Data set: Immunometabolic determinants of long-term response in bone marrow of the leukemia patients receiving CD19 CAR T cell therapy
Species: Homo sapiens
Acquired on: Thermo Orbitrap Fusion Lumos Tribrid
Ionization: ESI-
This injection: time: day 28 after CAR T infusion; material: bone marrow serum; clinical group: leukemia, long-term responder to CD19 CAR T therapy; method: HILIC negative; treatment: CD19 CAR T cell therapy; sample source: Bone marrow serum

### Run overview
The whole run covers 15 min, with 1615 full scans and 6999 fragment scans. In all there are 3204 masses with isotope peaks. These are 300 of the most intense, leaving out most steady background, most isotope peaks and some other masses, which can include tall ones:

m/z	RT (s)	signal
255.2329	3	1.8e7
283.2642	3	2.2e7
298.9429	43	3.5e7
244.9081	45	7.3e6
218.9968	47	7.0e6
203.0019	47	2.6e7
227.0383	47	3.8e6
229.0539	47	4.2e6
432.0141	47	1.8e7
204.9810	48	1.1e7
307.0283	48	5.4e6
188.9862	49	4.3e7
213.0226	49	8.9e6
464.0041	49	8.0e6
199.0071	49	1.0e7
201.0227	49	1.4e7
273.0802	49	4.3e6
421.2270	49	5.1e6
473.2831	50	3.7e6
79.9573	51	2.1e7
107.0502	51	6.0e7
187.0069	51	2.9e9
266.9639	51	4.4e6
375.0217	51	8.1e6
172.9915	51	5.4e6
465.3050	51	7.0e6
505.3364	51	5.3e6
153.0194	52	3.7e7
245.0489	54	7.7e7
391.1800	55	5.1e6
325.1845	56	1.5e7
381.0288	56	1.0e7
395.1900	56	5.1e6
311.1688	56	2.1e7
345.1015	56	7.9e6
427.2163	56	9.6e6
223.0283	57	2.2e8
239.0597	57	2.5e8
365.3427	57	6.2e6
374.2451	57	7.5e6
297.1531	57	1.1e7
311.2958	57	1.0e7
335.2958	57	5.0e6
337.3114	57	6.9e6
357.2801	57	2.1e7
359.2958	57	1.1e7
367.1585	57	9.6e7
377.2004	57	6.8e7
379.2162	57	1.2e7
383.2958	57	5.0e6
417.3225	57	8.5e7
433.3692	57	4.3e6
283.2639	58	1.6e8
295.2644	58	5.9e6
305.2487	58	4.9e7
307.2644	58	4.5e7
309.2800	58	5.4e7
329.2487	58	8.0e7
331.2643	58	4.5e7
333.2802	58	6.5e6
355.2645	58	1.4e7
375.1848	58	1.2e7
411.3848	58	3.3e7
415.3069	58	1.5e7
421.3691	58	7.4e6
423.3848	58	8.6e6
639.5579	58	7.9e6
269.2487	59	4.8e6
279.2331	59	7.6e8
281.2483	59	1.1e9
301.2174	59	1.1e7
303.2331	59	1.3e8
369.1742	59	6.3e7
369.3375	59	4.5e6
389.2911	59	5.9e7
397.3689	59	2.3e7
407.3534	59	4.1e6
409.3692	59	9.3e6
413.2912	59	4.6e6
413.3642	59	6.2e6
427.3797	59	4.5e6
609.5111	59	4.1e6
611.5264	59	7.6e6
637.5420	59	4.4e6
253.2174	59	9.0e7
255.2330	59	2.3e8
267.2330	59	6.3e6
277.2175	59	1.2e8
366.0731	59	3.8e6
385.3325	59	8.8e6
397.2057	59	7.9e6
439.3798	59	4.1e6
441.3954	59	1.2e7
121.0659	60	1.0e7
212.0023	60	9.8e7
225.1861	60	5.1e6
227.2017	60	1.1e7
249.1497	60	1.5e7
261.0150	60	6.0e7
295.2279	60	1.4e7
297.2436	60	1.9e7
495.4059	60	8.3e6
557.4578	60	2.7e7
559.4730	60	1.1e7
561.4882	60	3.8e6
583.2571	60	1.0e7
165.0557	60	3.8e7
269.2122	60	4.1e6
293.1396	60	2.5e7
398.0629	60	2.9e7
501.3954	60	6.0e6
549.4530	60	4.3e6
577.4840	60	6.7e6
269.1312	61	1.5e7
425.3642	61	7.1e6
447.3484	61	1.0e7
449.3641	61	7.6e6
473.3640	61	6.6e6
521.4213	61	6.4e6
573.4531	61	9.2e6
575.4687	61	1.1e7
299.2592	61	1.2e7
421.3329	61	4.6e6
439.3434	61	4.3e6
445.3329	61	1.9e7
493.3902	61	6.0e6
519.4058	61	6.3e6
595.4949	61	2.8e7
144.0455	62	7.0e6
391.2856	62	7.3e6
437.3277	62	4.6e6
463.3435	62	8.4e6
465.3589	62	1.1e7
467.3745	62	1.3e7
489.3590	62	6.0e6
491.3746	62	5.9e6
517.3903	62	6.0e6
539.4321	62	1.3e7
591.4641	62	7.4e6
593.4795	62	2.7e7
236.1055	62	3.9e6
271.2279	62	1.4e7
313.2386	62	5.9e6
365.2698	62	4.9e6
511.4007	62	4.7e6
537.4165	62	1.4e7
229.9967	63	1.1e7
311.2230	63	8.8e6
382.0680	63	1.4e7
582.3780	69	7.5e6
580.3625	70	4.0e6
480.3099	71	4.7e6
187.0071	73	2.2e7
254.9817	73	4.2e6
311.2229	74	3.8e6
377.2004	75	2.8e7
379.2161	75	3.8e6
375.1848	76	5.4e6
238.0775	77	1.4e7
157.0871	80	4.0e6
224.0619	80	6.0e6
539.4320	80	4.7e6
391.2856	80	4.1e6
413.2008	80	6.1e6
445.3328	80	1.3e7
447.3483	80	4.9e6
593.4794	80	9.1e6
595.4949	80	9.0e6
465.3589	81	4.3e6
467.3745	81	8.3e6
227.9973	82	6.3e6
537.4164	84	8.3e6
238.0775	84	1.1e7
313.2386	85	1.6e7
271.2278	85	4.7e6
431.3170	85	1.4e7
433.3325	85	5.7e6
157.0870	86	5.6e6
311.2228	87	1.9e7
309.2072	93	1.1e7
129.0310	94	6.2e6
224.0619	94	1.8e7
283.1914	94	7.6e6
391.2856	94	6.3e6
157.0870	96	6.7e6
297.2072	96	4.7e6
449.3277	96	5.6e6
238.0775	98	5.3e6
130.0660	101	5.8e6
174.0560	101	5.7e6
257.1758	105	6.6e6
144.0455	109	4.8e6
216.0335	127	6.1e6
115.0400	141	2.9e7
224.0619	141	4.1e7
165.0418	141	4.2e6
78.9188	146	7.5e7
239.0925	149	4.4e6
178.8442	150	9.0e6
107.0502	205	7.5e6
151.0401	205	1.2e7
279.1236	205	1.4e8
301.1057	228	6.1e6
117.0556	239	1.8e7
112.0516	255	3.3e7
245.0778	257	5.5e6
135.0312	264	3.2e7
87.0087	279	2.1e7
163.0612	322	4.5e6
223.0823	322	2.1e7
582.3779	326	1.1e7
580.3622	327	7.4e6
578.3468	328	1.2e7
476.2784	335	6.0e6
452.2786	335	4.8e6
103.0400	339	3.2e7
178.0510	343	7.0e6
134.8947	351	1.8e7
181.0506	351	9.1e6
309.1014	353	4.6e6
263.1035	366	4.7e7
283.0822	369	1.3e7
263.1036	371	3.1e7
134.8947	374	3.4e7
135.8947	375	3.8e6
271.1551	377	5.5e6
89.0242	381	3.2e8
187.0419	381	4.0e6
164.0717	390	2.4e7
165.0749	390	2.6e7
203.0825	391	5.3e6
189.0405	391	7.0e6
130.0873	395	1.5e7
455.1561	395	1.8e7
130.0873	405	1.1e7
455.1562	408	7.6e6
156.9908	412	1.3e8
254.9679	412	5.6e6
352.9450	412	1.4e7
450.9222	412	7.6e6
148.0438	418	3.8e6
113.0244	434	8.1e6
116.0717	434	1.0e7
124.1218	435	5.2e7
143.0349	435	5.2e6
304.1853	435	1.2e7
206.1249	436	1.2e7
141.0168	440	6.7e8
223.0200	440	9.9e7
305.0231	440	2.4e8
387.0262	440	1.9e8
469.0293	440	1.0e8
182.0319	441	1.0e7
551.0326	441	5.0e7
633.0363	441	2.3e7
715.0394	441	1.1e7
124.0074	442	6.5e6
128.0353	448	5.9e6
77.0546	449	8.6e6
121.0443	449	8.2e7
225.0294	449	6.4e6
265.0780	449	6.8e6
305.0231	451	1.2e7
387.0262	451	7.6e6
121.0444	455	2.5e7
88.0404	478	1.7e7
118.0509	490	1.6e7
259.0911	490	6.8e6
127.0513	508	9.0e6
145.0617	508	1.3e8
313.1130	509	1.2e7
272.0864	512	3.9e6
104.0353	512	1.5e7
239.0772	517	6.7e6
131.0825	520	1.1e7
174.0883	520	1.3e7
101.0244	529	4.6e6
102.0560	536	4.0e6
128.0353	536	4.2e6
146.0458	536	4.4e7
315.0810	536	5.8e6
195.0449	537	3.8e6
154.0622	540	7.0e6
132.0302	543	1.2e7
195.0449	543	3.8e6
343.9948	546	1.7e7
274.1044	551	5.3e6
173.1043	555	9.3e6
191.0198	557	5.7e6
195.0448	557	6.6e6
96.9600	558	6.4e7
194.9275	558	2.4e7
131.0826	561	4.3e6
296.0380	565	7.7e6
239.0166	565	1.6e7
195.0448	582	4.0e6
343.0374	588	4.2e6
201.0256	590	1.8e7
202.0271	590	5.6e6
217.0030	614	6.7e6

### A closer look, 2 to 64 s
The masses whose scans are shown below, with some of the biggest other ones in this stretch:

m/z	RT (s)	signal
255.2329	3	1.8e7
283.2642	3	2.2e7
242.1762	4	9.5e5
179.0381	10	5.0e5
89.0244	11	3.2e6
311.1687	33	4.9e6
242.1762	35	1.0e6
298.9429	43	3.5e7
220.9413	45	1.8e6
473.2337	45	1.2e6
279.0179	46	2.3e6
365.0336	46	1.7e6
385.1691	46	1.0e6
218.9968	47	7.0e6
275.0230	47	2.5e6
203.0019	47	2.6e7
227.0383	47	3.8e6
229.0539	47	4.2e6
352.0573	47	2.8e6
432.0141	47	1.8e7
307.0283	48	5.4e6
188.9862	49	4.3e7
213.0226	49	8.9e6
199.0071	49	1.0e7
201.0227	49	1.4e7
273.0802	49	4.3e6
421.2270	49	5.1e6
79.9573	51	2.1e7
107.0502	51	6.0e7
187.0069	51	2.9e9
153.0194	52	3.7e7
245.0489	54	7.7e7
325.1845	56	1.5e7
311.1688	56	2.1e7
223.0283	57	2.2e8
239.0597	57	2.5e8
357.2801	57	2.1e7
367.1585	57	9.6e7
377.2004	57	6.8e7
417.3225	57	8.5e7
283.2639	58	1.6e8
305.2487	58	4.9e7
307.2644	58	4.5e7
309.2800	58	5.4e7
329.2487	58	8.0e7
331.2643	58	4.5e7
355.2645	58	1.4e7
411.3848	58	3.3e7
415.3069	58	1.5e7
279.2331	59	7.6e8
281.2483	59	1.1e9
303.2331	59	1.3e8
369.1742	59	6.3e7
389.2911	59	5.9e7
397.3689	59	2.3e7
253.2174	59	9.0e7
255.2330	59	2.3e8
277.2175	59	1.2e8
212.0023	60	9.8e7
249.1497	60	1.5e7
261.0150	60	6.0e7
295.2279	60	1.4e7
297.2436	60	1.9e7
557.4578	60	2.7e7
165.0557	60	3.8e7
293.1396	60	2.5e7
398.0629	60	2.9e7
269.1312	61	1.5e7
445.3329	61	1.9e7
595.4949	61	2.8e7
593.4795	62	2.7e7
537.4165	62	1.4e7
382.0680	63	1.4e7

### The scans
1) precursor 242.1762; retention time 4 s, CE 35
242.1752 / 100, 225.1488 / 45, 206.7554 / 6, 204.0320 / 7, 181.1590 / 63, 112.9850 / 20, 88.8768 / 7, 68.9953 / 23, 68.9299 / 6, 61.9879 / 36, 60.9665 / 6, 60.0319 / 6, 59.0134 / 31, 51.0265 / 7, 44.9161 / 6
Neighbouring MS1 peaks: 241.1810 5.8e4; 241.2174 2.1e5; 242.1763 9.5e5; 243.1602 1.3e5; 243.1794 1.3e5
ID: Ion formula C13H24NO3-; adduct and structure open. Confidence 0.97.
Peaks:
- m/z 59.0134 C2H3O2-
- m/z 181.1590 C12H21O-
- m/z 225.1488 C13H21O3-
- m/z 242.1752 C13H24NO3- (precursor)

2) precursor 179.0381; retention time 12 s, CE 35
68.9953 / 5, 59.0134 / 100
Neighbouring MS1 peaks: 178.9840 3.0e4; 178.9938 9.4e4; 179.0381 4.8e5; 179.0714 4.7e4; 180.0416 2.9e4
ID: C6H11O4S-; most likely C6H12O4S as [M-H]-. No structure assigned. Confidence 0.86.
Peaks:
- m/z 59.0134 C2H3O2-

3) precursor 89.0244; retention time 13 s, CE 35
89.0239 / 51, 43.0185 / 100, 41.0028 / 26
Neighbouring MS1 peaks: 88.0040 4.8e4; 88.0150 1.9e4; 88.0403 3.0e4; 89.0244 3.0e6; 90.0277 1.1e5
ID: Ion formula C3H5O3-; adduct and structure open. Possibly formed in the source. Confidence 1.00.
Peaks:
- m/z 41.0028 C2HO-
- m/z 43.0185 C2H3O-
- m/z 89.0239 C3H5O3- (precursor)

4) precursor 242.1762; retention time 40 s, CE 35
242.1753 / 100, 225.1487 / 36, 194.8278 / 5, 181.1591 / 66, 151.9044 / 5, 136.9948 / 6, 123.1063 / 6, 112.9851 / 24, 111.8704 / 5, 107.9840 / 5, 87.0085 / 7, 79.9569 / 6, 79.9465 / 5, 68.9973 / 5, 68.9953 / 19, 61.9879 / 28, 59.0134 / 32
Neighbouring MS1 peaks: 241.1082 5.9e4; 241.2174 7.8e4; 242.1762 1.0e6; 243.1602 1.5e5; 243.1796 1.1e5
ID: Ion formula C13H24NO3-; adduct and structure open. Confidence 0.97.
Peaks:
- m/z 59.0134 C2H3O2-
- m/z 68.9973 C3HO2-
- m/z 87.0085 C3H3O3-
- m/z 181.1591 C12H21O-
- m/z 225.1487 C13H21O3-
- m/z 242.1753 C13H24NO3- (precursor)

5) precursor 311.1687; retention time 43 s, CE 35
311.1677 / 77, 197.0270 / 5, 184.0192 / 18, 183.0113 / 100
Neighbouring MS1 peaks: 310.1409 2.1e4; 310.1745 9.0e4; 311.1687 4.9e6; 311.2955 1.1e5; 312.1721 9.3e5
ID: C17H27O3S-; most likely C17H28O3S as [M-H]-. No structure assigned. Confidence 0.99.
Peaks:
- m/z 183.0113 C8H7O3S-
- m/z 184.0192 C8H8O3S-•
- m/z 197.0270 C9H9O3S-
- m/z 311.1677 C17H27O3S- (precursor)
Possible structures for C17H28O3S [M-H]- (probability):
- 0.13 4-undecan-3-ylbenzenesulfonic acid, CCCCCCCCC(CC)c1ccc(S(=O)(=O)O)cc1
- 0.11 4-undecan-6-ylbenzenesulfonic acid, CCCCCC(CCCCC)c1ccc(S(=O)(=O)O)cc1
- 0.07 C11-LAS, CCCCCCC(CCCC)c1ccc(S(=O)(=O)O)cc1
- 0.07 4-undecan-2-ylbenzenesulfonic acid, CCCCCCCCCC(C)c1ccc(S(=O)(=O)O)cc1
- 0.62 none of these

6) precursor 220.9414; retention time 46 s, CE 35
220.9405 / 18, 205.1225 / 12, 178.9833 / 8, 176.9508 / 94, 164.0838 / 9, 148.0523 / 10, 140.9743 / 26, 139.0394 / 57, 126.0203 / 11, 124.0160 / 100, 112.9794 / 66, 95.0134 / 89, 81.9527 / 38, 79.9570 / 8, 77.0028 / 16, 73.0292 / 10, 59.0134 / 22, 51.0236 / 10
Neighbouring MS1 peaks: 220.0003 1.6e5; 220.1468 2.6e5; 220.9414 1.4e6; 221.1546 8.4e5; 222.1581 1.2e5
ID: C7H3Cl2O4-; most likely C7H4Cl2O4 as [M-H]-. No structure assigned. Confidence 0.97. Likely class: Benzene and substituted derivatives.
Peaks:
- m/z 51.0236 C4H3-
- m/z 95.0134 C5H3O2-
- m/z 112.9794 C5H2ClO-
- m/z 176.9508 C6H3Cl2O2-
- m/z 220.9405 C7H3Cl2O4- (precursor)
Possible structures for C7H4Cl2O4 [M-H]- (probability):
- 0.20 3,5-dichloro-2,6-dihydroxybenzoic acid, O=C(O)c1c(O)c(Cl)cc(Cl)c1O
- 0.07 3,5-dichloro-2,4-dihydroxybenzoic acid, O=C(O)c1cc(Cl)c(O)c(Cl)c1O
- 0.04 3,4-dichloro-2,5-dihydroxybenzoic acid, O=C(O)c1cc(O)c(Cl)c(Cl)c1O
- 0.69 none of these

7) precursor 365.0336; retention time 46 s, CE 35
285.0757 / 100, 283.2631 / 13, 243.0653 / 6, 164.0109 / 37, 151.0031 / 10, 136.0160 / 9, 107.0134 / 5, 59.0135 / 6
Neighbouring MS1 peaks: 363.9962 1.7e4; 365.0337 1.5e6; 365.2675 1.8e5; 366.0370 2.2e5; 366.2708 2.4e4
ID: Formula C16H14O8S ([M-H]-), rings plus double bonds: 10. No structure assigned.
Peaks:
- m/z 59.0135 C2H3O2-
- m/z 243.0653 C14H11O4-
- m/z 285.0757 C16H13O5-

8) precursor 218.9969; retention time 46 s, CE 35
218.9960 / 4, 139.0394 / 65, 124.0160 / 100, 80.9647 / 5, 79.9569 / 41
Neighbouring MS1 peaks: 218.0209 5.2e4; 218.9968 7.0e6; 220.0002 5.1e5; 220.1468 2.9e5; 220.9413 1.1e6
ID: C7H7O6S-; most likely C7H8O6S as [M-H]-. No structure assigned. Confidence 1.00. Likely class: Organic sulfuric acids and derivatives.
Peaks:
- m/z 80.9647 HO3S-
- m/z 124.0160 C6H4O3-•
- m/z 139.0394 C7H7O3-
- m/z 218.9960 C7H7O6S- (precursor)
Possible structures for C7H8O6S [M-H]- (probability):
- 0.16 (4-hydroxy-2-methoxyphenyl) hydrogen sulfate, COc1cc(O)ccc1OS(=O)(=O)O
- 0.07 COc1cc(OS(=O)(=O)O)ccc1O (in silico)
- 0.06 2-methylpyrogallol sulfate, COc1c(O)cccc1OS(=O)(=O)O
- 0.71 none of these

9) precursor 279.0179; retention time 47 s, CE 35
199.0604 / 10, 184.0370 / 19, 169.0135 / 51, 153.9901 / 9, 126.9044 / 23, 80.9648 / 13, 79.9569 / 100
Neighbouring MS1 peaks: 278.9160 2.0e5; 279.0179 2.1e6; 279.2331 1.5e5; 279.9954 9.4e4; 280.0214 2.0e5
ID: Elutes with scan 8, and together they fit one molecule, C7H8O6S, as [M-H]- there and [M+CH3COO]- here. That would make the ion C9H11O8S-.
Peaks:
- m/z 80.9648 HO3S-
- m/z 169.0135 C7H5O5-
- m/z 184.0370 C8H8O5-•
- m/z 199.0604 C9H11O5-

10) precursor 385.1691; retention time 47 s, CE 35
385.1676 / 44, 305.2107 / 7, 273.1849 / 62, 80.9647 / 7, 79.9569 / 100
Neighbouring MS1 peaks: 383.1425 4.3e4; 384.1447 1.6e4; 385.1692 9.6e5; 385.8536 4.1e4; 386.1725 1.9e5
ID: Ion formula probably C19H29O6S-. Another ion of the same compound would help confirm this. Confidence 0.86.
Peaks:
- m/z 80.9647 HO3S-
- m/z 273.1849 C18H25O2-
- m/z 305.2107 C19H29O3-
- m/z 385.1676 C19H29O6S- (precursor)

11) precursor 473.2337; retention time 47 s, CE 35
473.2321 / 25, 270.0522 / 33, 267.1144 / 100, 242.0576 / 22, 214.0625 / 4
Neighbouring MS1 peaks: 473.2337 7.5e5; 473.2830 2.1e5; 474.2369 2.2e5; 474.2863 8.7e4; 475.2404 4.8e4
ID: Ranked ion formulas (unconfirmed): C22H39N2O5P2-, score 0.16.

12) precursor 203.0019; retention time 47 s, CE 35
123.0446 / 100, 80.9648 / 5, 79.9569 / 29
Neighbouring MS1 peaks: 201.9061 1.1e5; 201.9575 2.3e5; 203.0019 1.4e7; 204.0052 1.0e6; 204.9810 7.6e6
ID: C7H7O5S-; most likely C7H8O5S as [M-H]-. No structure assigned. Confidence 1.00. Likely class: Organic sulfuric acids and derivatives.
Peaks:
- m/z 80.9648 HO3S-
- m/z 123.0446 C7H7O2-
Possible structures for C7H8O5S [M-H]- (probability):
- 0.26 2-Methoxyphenol sulfate, COc1ccccc1OS(=O)(=O)O
- 0.07 3-Methoxyphenol sulfate, COc1cccc(OS(=O)(=O)O)c1
- 0.67 none of these

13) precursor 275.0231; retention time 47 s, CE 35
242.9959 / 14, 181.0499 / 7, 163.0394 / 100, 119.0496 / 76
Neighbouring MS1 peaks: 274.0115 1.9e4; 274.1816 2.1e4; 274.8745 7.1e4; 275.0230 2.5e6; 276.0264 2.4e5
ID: C10H11O7S-; most likely C10H12O7S as [M-H]-. No structure assigned. Confidence 0.99. Likely class: Benzene and substituted derivatives.
Peaks:
- m/z 119.0496 C8H7O-
- m/z 163.0394 C9H7O3-
- m/z 181.0499 C9H9O4-
- m/z 242.9959 C9H7O6S-

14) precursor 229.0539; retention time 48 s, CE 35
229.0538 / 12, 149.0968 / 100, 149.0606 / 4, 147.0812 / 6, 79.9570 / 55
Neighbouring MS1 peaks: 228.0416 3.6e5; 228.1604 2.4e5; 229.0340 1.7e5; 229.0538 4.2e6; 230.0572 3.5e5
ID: C10H13O4S-; most likely C10H14O4S as [M-H]-. No structure assigned. Confidence 0.98.
Peaks:
- m/z 147.0812 C10H11O-
- m/z 149.0606 C9H9O2-
- m/z 149.0968 C10H13O-
- m/z 229.0538 C10H13O4S- (precursor)
Possible structures for C10H14O4S [M-H]- (probability):
- 0.10 thymol sulfate, Cc1ccc(C(C)C)c(OS(=O)(=O)O)c1
- 0.09 (2-methyl-5-propan-2-ylphenyl) hydrogen sulfate, Cc1ccc(C(C)C)cc1OS(=O)(=O)O
- 0.81 none of these

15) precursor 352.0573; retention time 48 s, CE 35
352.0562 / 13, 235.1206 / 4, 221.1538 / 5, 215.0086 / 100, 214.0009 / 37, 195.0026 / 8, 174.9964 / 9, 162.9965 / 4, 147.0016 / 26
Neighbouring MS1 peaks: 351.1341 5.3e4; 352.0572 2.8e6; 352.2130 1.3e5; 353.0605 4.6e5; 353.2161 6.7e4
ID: Level 2: 4'-O-Demethyl pantoprazole sulfide | C15H13F2N3O3S | [M-H]- | COc1c(CSc2nc3ccc(OC(F)F)cc3[nH]2)[nH]ccc1=O.
Peaks:
- m/z 214.0009 C8H4F2N2OS-•
- m/z 215.0086 C8H5F2N2OS-
- m/z 352.0562 C15H12F2N3O3S- (precursor)

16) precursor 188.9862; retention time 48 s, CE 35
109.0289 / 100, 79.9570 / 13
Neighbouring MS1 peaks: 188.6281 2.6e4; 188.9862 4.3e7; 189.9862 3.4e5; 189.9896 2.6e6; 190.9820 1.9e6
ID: C6H5O5S-; most likely C6H6O5S as [M-H]-. No structure assigned. Confidence 1.00.
Peaks:
- m/z 109.0289 C6H5O2-
Possible structures for C6H6O5S [M-H]- (probability):
- 0.17 Pyrocatechol sulfate, O=S(=O)(O)Oc1ccccc1O
- 0.05 Quinol sulfate, O=S(=O)(O)Oc1ccc(O)cc1
- 0.78 none of these

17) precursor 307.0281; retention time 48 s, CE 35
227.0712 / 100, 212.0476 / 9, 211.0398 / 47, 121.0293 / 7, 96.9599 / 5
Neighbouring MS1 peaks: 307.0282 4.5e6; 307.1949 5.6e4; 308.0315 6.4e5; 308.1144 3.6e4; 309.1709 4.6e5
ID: C14H11O6S-; most likely C14H12O6S as [M-H]-. No structure assigned. Confidence 0.99. Likely class: Benzene and substituted derivatives.
Peaks:
- m/z 96.9599 HO4S-
- m/z 121.0293 C7H5O2-
- m/z 211.0398 C13H7O3-
- m/z 227.0712 C14H11O3-

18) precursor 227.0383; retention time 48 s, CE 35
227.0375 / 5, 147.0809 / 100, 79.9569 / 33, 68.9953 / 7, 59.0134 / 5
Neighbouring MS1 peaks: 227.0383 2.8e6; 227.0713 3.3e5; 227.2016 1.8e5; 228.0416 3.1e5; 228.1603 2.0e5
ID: C10H11O4S-; most likely C10H12O4S as [M-H]-. No structure assigned. Confidence 1.00. Likely class: Organic sulfuric acids and derivatives.
Peaks:
- m/z 59.0134 C2H3O2-
- m/z 147.0809 C10H11O-
- m/z 227.0375 C10H11O4S- (precursor)

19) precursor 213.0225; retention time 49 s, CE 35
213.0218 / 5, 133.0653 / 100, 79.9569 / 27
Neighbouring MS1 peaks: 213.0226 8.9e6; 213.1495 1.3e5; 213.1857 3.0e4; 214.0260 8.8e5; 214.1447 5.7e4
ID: C9H9O4S-; most likely C9H10O4S as [M-H]-. No structure assigned. Confidence 1.00. Likely class: Organic sulfuric acids and derivatives.
Peaks:
- m/z 133.0653 C9H9O-
- m/z 213.0218 C9H9O4S- (precursor)
Possible structures for C9H10O4S [M-H]- (probability):
- 0.13 (4-prop-1-enylphenyl) hydrogen sulfate, CC=Cc1ccc(OS(=O)(=O)O)cc1 (in silico)
- 0.87 none of these

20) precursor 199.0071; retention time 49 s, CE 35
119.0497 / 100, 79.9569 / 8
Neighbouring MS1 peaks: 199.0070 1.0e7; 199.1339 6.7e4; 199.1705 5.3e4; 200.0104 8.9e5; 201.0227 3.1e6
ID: C8H7O4S-; most likely C8H8O4S as [M-H]-. No structure assigned. Confidence 1.00. Likely class: Organic sulfuric acids and derivatives.
Peaks:
- m/z 119.0497 C8H7O-
Possible structures for C8H8O4S [M-H]- (probability):
- 0.18 4-vinylphenol sulfate, C=Cc1ccc(OS(=O)(=O)O)cc1
- 0.05 (3-ethenylphenyl)oxidanesulfonic acid, C=Cc1cccc(OS(=O)(=O)O)c1
- 0.77 none of these

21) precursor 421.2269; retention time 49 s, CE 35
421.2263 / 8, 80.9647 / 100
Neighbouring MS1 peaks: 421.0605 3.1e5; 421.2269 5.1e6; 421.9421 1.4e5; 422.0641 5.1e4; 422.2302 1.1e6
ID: C20H37O7S-; most likely C20H38O7S as [M-H]-. No structure assigned. Confidence 0.99. Likely class: Fatty Acyls.
Peaks:
- m/z 80.9647 HO3S-
- m/z 421.2263 C20H37O7S- (precursor)

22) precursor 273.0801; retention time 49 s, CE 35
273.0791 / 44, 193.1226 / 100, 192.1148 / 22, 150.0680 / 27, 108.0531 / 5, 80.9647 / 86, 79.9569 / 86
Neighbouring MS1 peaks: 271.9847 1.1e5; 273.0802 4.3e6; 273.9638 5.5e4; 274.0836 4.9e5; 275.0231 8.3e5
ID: C12H17O5S-; most likely C12H18O5S as [M-H]-. No structure assigned. Confidence 1.00. Likely class: Organic sulfuric acids and derivatives.
Peaks:
- m/z 80.9647 HO3S-
- m/z 150.0680 C9H10O2-•
- m/z 192.1148 C12H16O2-•
- m/z 193.1226 C12H17O2-
- m/z 273.0791 C12H17O5S- (precursor)
Possible structures for C12H18O5S [M-H]- (probability):
- 0.09 [4-hydroxy-3,5-di(propan-2-yl)phenyl] hydrogen sulfate, CC(C)c1cc(OS(=O)(=O)O)cc(C(C)C)c1O
- 0.05 CC(C)c1cc(OS(=O)(=O)O)c(C(C)C)cc1O (in silico)
- 0.03 CC(C)c1cc(O)cc(C(C)C)c1OS(=O)(=O)O (in silico)
- 0.83 none of these

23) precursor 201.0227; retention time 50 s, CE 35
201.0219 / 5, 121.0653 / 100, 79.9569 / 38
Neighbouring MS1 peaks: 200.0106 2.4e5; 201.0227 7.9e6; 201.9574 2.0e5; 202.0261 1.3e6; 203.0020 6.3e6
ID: Formula only (level 4): C8H10O4S, [M-H]-.
Peaks:
- m/z 121.0653 C8H9O-
- m/z 201.0219 C8H9O4S- (precursor)

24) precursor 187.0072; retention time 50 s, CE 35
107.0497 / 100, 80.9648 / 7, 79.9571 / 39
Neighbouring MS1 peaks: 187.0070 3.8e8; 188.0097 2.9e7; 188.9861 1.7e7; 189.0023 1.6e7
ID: C7H7O4S-; most likely C7H8O4S as [M-H]-. No structure assigned. Confidence 1.00. Likely class: Organic sulfuric acids and derivatives.
Peaks:
- m/z 80.9648 HO3S-
- m/z 107.0497 C7H7O-
Possible structures for C7H8O4S [M-H]- (probability):
- 0.47 p-Cresol sulfate, Cc1ccc(OS(=O)(=O)O)cc1
- 0.05 o-cresol sulfate, Cc1ccccc1OS(=O)(=O)O
- 0.48 none of these

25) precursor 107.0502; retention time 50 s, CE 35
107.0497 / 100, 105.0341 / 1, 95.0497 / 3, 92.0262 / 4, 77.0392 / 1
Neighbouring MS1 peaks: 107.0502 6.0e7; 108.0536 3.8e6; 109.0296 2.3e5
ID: Elutes with scan 24, whose fragments include this mass, so it may be a piece broken off in the ion source. From this scan alone: Ion formula C7H7O-; adduct and structure open. Confidence 1.00. Likely class: Phenols. Possibly formed in the source.
Peaks:
- m/z 77.0392 C6H5-
- m/z 92.0262 C6H4O-•
- m/z 107.0497 C7H7O- (precursor)

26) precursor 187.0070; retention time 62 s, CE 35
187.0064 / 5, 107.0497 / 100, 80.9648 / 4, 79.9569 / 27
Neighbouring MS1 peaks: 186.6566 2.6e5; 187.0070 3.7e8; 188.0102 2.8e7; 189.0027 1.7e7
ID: C7H7O4S-; most likely C7H8O4S as [M-H]-. No structure assigned. Confidence 1.00. Likely class: Organic sulfuric acids and derivatives.
Peaks:
- m/z 80.9648 HO3S-
- m/z 107.0497 C7H7O-
- m/z 187.0064 C7H7O4S- (precursor)
Possible structures for C7H8O4S [M-H]- (probability):
- 0.47 p-Cresol sulfate, Cc1ccc(OS(=O)(=O)O)cc1
- 0.05 o-cresol sulfate, Cc1ccccc1OS(=O)(=O)O
- 0.48 none of these

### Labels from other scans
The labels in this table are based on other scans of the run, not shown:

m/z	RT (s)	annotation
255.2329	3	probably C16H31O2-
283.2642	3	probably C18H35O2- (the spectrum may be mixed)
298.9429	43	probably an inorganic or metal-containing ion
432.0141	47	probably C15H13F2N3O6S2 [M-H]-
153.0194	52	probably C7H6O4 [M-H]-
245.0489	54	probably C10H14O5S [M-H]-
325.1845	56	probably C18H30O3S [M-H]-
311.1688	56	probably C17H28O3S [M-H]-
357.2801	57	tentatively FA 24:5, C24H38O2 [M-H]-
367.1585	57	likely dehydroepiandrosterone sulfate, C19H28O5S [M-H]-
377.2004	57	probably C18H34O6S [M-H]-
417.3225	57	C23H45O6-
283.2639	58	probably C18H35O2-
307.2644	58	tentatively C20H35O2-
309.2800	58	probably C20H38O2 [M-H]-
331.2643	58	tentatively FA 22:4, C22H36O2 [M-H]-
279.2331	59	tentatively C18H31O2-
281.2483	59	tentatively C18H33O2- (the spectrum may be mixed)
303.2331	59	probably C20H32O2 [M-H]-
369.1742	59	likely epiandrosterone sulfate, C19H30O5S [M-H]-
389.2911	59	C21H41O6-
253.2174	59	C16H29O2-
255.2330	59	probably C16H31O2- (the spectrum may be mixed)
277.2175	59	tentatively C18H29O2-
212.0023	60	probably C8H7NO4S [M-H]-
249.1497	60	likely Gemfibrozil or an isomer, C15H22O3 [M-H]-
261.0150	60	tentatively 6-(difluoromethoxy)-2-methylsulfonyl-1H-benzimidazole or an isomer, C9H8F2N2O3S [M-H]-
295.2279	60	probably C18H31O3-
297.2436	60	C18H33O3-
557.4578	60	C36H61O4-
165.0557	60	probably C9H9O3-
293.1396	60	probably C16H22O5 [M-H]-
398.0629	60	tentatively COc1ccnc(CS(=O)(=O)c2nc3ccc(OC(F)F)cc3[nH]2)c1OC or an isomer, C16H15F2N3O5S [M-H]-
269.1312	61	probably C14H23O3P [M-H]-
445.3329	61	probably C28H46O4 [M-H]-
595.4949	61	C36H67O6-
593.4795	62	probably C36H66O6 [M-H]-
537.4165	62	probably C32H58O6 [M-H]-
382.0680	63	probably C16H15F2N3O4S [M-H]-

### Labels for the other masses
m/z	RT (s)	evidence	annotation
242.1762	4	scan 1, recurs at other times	C13H24NO3- (perhaps background, or a peak's tail)
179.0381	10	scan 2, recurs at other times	probably C6H12O4S [M-H]- (perhaps background, or a peak's tail)
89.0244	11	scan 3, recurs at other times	C3H5O3- (perhaps background, or a peak's tail)
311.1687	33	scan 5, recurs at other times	probably C17H28O3S [M-H]- (perhaps background, or a peak's tail)
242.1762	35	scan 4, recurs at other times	C13H24NO3- (perhaps background, or a peak's tail)
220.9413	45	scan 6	probably C7H4Cl2O4 [M-H]-
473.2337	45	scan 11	no label
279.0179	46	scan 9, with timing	probably [M+CH3COO]- of the molecule that gives 218.9968 (C7H8O6S)
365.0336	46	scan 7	probably C16H14O8S [M-H]-
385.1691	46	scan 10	tentatively C19H29O6S-
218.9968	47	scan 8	probably C7H8O6S [M-H]-
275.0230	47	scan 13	probably C10H12O7S [M-H]-
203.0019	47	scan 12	probably C7H8O5S [M-H]-
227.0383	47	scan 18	probably C10H12O4S [M-H]-
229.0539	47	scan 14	probably C10H14O4S [M-H]-
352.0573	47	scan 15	putatively 4'-O-Demethyl pantoprazole sulfide, C15H13F2N3O3S [M-H]-
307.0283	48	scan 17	probably C14H12O6S [M-H]-
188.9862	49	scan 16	probably C6H6O5S [M-H]-
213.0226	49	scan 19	probably C9H10O4S [M-H]-
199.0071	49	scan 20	probably C8H8O4S [M-H]-
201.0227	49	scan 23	probably C8H10O4S [M-H]-
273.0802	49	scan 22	probably C12H18O5S [M-H]-
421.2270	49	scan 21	probably C20H38O7S [M-H]-
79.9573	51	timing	probably an in-source fragment of the molecule that gives 187.0069 (C7H8O4S)
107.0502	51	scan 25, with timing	C7H7O-, probably an in-source fragment of the molecule that gives 187.0069 (C7H8O4S)
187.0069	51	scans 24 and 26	probably C7H8O4S [M-H]-
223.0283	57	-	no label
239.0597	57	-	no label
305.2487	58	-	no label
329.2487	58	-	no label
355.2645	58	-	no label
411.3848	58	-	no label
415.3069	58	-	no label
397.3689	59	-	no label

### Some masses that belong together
- At 47 s, 2 masses probably come from one molecule, C7H8O6S: 218.9968 [M-H]- and 279.0179 [M+CH3COO]-.
- At 51 s, 3 masses probably come from one molecule, C7H8O4S: 187.0069 [M-H]-, 79.9573 fragment and 107.0502 fragment.